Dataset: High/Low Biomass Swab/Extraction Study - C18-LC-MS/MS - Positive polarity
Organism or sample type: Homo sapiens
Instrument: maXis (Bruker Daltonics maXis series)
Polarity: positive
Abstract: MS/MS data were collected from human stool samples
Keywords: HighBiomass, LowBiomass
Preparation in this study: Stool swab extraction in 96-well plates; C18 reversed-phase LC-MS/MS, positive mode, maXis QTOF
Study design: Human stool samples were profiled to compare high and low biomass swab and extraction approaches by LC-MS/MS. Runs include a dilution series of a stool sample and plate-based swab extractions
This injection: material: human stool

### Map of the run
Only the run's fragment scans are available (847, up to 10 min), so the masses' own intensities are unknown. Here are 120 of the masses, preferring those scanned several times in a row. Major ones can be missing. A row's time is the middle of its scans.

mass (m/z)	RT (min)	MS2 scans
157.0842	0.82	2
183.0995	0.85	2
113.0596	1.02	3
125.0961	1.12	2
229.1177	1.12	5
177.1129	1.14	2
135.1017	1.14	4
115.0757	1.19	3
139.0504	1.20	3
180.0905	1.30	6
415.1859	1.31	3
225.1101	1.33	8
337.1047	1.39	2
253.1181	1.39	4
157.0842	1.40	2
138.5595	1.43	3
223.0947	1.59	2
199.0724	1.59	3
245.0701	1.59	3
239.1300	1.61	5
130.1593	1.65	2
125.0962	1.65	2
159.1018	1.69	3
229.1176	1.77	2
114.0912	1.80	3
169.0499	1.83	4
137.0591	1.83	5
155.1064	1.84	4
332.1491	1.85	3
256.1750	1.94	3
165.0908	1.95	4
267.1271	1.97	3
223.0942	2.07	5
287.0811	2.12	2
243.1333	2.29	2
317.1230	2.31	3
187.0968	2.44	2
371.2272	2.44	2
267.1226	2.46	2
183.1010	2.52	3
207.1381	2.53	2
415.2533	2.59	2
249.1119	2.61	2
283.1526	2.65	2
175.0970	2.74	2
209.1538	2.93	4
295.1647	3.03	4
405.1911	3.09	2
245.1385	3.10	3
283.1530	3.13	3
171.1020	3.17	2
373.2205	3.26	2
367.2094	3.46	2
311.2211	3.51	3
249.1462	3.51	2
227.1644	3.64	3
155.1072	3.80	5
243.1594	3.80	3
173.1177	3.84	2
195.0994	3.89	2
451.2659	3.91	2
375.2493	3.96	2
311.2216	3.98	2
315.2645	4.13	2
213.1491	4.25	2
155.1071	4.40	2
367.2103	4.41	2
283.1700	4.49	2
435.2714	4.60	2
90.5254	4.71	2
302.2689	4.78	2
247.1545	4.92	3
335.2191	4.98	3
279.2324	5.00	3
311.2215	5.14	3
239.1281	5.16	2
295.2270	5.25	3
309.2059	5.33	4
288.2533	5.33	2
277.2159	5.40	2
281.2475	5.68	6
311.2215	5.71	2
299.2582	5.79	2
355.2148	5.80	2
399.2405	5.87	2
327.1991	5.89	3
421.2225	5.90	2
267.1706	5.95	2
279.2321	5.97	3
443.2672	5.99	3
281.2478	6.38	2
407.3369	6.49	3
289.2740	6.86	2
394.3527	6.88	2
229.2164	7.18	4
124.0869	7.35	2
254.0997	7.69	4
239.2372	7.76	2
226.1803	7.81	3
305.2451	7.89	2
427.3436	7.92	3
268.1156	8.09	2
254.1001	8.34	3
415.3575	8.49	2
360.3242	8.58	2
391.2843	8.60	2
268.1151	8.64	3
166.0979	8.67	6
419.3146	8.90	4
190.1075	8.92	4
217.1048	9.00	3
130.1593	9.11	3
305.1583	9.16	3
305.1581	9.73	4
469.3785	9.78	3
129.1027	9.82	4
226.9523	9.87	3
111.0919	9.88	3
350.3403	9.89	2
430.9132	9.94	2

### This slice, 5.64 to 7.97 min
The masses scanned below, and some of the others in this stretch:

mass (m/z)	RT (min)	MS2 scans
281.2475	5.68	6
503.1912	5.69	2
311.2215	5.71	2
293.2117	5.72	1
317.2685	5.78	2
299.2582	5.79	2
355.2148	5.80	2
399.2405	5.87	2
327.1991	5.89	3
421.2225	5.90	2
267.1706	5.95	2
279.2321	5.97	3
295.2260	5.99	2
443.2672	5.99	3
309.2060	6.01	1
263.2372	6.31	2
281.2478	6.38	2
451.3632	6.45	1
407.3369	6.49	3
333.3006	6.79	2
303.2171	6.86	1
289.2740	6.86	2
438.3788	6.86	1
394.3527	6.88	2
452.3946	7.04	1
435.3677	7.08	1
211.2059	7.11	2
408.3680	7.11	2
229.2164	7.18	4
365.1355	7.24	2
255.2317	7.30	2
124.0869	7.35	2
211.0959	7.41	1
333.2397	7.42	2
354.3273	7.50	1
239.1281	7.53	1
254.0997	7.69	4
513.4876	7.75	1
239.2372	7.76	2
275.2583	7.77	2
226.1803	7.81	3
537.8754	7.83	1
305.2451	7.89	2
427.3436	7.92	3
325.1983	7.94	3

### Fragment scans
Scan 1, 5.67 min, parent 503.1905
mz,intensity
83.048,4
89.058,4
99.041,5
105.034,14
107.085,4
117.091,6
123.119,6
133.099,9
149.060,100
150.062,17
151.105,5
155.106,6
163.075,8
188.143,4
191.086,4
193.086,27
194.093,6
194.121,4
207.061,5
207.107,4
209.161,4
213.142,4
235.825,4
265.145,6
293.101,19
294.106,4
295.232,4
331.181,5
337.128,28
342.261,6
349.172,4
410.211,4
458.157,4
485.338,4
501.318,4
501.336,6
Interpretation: Likely formula C26H30O10 ([M+H]+, ion C26H31O10+).
Chance of each structure for C26H30O10 [M+H]+:
  O=C(CCC(=O)OCCOCCOC(=O)c1ccccc1)OCCOCCOC(=O)c1ccccc1 (in silico), p=0.22
  other, p=0.78
Peaks:
  m/z 337.128 C17H21O7+
  m/z 293.101 C15H17O6+
  m/z 265.145 C15H21O4+
  m/z 193.086 C11H13O3+
  m/z 191.086 C15H11+
  m/z 163.075 C10H11O2+
  m/z 155.106 C9H15O2+
  m/z 149.060 C9H9O2+
  m/z 117.091 C6H13O2+
  m/z 105.034 C7H5O+

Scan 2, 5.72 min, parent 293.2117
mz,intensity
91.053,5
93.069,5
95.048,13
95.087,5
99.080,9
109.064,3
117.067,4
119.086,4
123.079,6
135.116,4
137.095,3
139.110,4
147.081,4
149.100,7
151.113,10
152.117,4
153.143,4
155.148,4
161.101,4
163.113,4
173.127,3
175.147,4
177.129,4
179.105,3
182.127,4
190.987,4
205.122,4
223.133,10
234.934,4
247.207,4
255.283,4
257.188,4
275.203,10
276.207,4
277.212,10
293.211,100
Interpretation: Composition C18H29O3+; not identified further.
Peaks:
  m/z 293.211 C18H29O3+ (precursor)
  m/z 275.203 C18H27O2+ (loss of H2O)
  m/z 257.188 C18H25O+ (loss of 2 H2O)
  m/z 247.207 C17H27O+ (loss of CH2O2)
  m/z 223.133 C13H19O3+ (loss of C5H10)
  m/z 205.122 C13H17O2+ (loss of C5H12O)
  m/z 179.105 C11H15O2+
  m/z 177.129 C12H17O+
  m/z 163.113 C11H15O+
  m/z 151.113 C10H15O+
  m/z 147.081 C10H11O+
  m/z 139.110 C9H15O+
  m/z 137.095 C9H13O+
  m/z 135.116 C10H15+
  m/z 123.079 C8H11O+
  m/z 119.086 C9H11+
  m/z 109.064 C7H9O+
  m/z 99.080 C6H11O+
  m/z 95.087 C7H11+
  m/z 95.048 C6H7O+
  m/z 93.069 C7H9+
  m/z 91.053 C7H7+

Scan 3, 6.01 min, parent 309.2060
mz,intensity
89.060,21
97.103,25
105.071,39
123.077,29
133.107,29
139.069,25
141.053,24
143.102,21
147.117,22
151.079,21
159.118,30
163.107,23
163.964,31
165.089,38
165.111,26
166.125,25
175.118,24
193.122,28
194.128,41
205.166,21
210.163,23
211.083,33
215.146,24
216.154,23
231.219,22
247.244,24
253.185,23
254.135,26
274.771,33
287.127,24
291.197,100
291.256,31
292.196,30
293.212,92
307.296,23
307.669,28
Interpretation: Best ion formula, uncertain: C18H29O4+. Some main peaks are unassigned, so the spectrum may be mixed.

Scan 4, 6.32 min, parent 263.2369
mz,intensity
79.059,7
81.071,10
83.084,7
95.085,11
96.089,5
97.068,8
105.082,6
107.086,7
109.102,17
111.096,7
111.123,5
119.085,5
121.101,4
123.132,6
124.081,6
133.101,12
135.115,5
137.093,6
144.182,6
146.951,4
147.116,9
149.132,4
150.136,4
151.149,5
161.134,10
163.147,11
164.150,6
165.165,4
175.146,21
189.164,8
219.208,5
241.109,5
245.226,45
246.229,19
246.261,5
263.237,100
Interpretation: Composition C18H31O+; not identified further.
Peaks:
  m/z 263.237 C18H31O+ (precursor)
  m/z 245.226 C18H29+ (loss of H2O)
  m/z 189.164 C14H21+ (loss of C4H10O)
  m/z 165.165 C12H21+ (loss of C6H10O)
  m/z 163.147 C12H19+
  m/z 161.134 C12H17+
  m/z 151.149 C11H19+
  m/z 149.132 C11H17+
  m/z 147.116 C11H15+
  m/z 133.101 C10H13+
  m/z 121.101 C9H13+
  m/z 119.085 C9H11+
  m/z 109.102 C8H13+
  m/z 107.086 C8H11+
  m/z 95.085 C7H11+
  m/z 81.071 C6H9+

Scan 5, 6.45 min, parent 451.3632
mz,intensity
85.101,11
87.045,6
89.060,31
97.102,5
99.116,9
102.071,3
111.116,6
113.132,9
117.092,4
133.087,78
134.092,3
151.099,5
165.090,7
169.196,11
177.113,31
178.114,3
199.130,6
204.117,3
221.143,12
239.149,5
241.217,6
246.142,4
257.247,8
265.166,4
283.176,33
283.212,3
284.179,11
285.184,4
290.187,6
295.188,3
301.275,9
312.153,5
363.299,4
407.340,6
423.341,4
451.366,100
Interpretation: Likely formula C24H50O7 ([M+H]+, ion C24H51O7+).
Chance of each structure for C24H50O7 [M+H]+:
  Hexaethylene glycol monododecyl ether, CCCCCCCCCCCCOCCOCCOCCOCCOCCOCCO, p=0.46
  other, p=0.54
Peaks:
  m/z 451.366 C24H51O7+ (precursor)
  m/z 407.340 C22H47O6+ (loss of C2H4O)
  m/z 301.275 C18H37O3+
  m/z 283.176 C12H27O7+
  m/z 265.166 C12H25O6+
  m/z 257.247 C16H33O2+
  m/z 241.217 C15H29O2+
  m/z 239.149 C10H23O6+
  m/z 169.196 C12H25+
  m/z 165.090 C10H13O2+
  m/z 117.092 C6H13O2+
  m/z 113.132 C8H17+
  m/z 111.116 C8H15+
  m/z 99.116 C7H15+
  m/z 97.102 C7H13+
  m/z 87.045 C4H7O2+
  m/z 85.101 C6H13+

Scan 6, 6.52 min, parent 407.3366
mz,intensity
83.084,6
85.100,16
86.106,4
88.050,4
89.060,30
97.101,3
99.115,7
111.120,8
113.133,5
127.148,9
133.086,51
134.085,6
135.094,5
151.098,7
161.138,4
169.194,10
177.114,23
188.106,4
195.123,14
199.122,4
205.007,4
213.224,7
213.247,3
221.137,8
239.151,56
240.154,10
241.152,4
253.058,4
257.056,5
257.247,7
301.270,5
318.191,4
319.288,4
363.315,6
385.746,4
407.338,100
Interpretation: C22H46O6, [M+H]+: Laureth-5 or an isomer (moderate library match). CCCCCCCCCCCCOCCOCCOCCOCCOCCO Chain isomers are possible.
Peaks:
  m/z 407.338 C22H47O6+ (precursor)
  m/z 239.151 C10H23O6+
  m/z 195.123 C8H19O5+
  m/z 169.194 C12H25+
  m/z 151.098 C6H15O4+
  m/z 127.148 C9H19+
  m/z 113.133 C8H17+
  m/z 97.101 C7H13+
  m/z 85.100 C6H13+

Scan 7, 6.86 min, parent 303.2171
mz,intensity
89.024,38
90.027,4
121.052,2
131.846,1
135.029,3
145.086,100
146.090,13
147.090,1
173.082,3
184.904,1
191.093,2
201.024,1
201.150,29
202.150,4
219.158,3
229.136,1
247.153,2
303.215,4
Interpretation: Likely formula C16H30O5 ([M+H]+, ion C16H31O5+).
Chance of each structure for C16H30O5 [M+H]+:
  dibutyl 2-butoxybutanedioate, CCCCOC(=O)CC(OCCCC)C(=O)OCCCC, p=0.50
  bis(2-methylpropyl) 2-(2-methylpropoxy)butanedioate, CC(C)COC(=O)CC(OCC(C)C)C(=O)OCC(C)C, p=0.15
  other, p=0.35
Peaks:
  m/z 303.215 C16H31O5+ (precursor)
  m/z 201.150 C11H21O3+
  m/z 145.086 C7H13O3+
  m/z 89.024 C3H5O3+

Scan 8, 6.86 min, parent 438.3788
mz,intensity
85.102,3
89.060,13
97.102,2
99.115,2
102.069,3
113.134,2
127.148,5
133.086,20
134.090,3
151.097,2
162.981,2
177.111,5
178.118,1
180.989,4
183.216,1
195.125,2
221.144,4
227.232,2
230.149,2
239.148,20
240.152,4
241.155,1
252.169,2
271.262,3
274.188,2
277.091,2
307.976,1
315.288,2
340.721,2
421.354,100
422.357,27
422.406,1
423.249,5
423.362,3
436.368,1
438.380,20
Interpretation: Likely formula C23H48O6 ([M+NH4]+, ion C23H52NO6+).
Chance of each structure for C23H48O6 [M+NH4]+:
  2-[2-[2-[2-(2-tridecoxyethoxy)ethoxy]ethoxy]ethoxy]ethanol, CCCCCCCCCCCCCOCCOCCOCCOCCOCCO, p=0.37
  CCCCCCCCCCC(C)COCCOCCOCCOCCOCCO (in silico), p=0.03
  other, p=0.60
Peaks:
  m/z 438.380 C23H52NO6+ (precursor)
  m/z 421.354 C23H49O6+ (loss of NH3)
  m/z 239.148 C10H23O6+
  m/z 127.148 C9H19+

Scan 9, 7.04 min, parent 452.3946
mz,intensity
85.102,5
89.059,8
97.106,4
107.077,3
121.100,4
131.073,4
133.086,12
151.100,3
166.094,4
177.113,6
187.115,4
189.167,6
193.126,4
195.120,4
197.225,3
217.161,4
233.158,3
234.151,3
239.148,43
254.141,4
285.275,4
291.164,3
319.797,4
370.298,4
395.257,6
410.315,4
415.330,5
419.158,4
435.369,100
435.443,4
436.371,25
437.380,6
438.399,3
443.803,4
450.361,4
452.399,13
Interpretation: Likely formula C24H50O6 ([M+NH4]+, ion C24H54NO6+).
Chance of each structure for C24H50O6 [M+NH4]+:
  CCCCCCCCCCCCCCOCCOCCOCCOCCOCCO, p=0.52
  other, p=0.48
Peaks:
  m/z 452.399 C24H54NO6+ (precursor)
  m/z 435.369 C24H51O6+ (loss of NH3)
  m/z 239.148 C10H23O6+
  m/z 217.161 C15H21O+
  m/z 121.100 C9H13+
  m/z 85.102 C6H13+

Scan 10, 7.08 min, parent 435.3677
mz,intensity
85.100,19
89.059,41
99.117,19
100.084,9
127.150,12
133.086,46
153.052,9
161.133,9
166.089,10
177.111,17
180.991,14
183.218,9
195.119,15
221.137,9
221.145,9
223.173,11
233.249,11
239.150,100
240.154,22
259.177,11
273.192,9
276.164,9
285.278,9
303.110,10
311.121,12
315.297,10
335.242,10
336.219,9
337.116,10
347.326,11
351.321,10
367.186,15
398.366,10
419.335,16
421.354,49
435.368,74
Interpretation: Comes out with scan 9, and the two masses fit one molecule, C24H50O6, as [M+NH4]+ there and [M+H]+ here. [M+H]+ of C24H50O6; a weak lead is CCCCCCCCCCCCCCOCCOCCOCCOCCOCCO or something close to it.
Peaks:
  m/z 435.368 C24H51O6+ (precursor)
  m/z 421.354 C23H49O6+ (loss of CH2)
  m/z 419.335 C23H47O6+ (loss of CH4)
  m/z 335.242 C17H35O6+
  m/z 285.278 C18H37O2+
  m/z 239.150 C10H23O6+
  m/z 161.133 C12H17+
  m/z 99.117 C7H15+

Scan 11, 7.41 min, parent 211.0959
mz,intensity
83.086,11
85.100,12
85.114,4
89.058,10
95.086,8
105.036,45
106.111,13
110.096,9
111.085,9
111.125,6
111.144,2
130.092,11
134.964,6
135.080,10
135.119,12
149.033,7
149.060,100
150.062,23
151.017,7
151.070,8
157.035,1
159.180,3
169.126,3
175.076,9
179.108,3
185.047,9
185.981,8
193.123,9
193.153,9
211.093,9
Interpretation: Best ion formula, uncertain: C11H15O4+. The call may need more than this one scan.

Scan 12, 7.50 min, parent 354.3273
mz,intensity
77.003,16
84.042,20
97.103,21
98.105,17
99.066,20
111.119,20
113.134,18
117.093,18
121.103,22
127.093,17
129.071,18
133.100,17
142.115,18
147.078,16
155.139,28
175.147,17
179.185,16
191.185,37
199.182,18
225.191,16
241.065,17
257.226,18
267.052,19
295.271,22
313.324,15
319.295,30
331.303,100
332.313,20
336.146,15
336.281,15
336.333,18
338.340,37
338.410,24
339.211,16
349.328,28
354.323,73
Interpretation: Small ions: 129.071 C10H9+, 113.134 C8H17+. Formula: undetermined. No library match.

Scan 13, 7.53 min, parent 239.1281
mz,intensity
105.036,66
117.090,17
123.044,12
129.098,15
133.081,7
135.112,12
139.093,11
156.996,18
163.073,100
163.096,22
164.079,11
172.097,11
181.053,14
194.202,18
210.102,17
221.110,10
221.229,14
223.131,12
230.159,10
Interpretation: Best ion formula, uncertain: C13H19O4+. Some main peaks are unassigned, so the spectrum may be mixed.

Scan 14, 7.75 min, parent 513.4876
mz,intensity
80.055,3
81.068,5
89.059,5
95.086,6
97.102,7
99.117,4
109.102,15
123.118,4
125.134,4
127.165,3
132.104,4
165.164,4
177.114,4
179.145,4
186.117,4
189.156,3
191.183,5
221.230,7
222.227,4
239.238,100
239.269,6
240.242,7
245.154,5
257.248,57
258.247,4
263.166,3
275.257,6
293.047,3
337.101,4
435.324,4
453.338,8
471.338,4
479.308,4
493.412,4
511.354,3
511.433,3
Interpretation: Composition C32H65O4+; not identified further.
Peaks:
  m/z 275.257 C16H35O3+
  m/z 257.248 C16H33O2+
  m/z 239.238 C16H31O+
  m/z 165.164 C12H21+
  m/z 123.118 C9H15+
  m/z 109.102 C8H13+
  m/z 97.102 C7H13+
  m/z 95.086 C7H11+

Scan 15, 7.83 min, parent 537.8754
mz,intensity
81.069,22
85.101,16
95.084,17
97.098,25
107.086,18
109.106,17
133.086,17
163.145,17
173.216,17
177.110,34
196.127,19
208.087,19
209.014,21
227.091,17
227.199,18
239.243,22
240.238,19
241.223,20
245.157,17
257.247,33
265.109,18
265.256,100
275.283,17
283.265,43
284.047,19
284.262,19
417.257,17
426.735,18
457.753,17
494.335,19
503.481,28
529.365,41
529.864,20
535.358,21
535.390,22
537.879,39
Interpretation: Small ions: 107.086 C8H11+, 85.101 C6H13+. Formula: undetermined. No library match.

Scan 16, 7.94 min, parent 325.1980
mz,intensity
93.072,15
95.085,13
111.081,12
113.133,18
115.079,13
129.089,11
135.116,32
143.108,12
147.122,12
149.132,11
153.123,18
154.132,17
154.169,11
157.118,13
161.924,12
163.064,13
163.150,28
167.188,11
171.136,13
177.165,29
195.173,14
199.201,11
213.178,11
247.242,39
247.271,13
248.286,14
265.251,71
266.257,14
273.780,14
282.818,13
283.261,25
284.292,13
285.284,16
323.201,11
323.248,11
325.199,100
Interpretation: Small ions: 163.150 C12H19+, 143.108 C8H15O2+, 113.133 C8H17+. Formula: undetermined. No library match.

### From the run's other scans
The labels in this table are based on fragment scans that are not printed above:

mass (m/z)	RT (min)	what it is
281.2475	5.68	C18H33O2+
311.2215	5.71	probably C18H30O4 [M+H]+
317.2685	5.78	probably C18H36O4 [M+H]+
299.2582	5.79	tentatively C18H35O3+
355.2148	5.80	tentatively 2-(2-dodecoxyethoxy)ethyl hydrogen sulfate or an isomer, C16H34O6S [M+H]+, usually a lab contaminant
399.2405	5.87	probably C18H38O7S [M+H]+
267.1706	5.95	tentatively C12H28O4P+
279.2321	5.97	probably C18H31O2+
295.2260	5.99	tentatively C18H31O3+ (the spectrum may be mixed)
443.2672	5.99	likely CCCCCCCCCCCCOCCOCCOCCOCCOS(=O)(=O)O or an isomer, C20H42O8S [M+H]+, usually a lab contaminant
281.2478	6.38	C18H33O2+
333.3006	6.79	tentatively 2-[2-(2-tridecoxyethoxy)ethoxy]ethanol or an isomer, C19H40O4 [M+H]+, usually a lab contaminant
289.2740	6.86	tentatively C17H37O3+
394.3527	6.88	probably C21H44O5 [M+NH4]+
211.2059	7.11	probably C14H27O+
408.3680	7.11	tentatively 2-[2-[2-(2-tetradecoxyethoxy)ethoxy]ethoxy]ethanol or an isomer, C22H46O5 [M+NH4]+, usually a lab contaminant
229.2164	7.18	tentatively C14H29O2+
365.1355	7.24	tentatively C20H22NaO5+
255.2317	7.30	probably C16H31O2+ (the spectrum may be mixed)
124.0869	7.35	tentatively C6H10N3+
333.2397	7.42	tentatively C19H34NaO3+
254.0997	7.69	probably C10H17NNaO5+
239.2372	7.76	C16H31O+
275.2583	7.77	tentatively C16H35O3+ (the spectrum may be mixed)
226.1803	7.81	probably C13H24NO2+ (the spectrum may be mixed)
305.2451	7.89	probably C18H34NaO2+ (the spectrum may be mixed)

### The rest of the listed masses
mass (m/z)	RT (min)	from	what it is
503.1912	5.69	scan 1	probably C26H30O10 [M+H]+
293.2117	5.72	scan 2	C18H29O3+
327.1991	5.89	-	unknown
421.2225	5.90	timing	probably [M+Na]+ of the molecule that gives 399.2405 (C18H38O7S)
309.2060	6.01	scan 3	tentatively C18H29O4+ (the spectrum may be mixed)
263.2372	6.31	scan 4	C18H31O+
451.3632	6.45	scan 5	probably C24H50O7 [M+H]+
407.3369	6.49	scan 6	tentatively Laureth-5 or an isomer, C22H46O6 [M+H]+, usually a lab contaminant
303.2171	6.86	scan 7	probably C16H30O5 [M+H]+
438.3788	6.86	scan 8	probably C23H48O6 [M+NH4]+
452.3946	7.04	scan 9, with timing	probably [M+NH4]+ of the molecule that gives 435.3677 (tentatively CCCCCCCCCCCCCCOCCOCCOCCOCCOCCO or an isomer), usually a lab contaminant
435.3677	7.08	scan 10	tentatively CCCCCCCCCCCCCCOCCOCCOCCOCCOCCO or an isomer, C24H50O6 [M+H]+, usually a lab contaminant
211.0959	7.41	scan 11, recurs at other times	tentatively C11H15O4+ (perhaps background, or a peak's tail)
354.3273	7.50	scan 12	unknown
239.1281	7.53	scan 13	tentatively C13H19O4+ (the spectrum may be mixed)
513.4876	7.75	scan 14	C32H65O4+
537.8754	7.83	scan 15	unknown
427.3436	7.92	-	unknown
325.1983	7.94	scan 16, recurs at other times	unknown (perhaps background, or a peak's tail)

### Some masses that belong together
- At 5.87 min, 2 masses probably come from one molecule, C18H38O7S: 399.2405 [M+H]+ and 421.2225 [M+Na]+.
- At 7.08 min, 2 masses probably come from one molecule, tentatively CCCCCCCCCCCCCCOCCOCCOCCOCCOCCO or an isomer (C24H50O6), usually a lab contaminant: 435.3677 [M+H]+ and 452.3946 [M+NH4]+.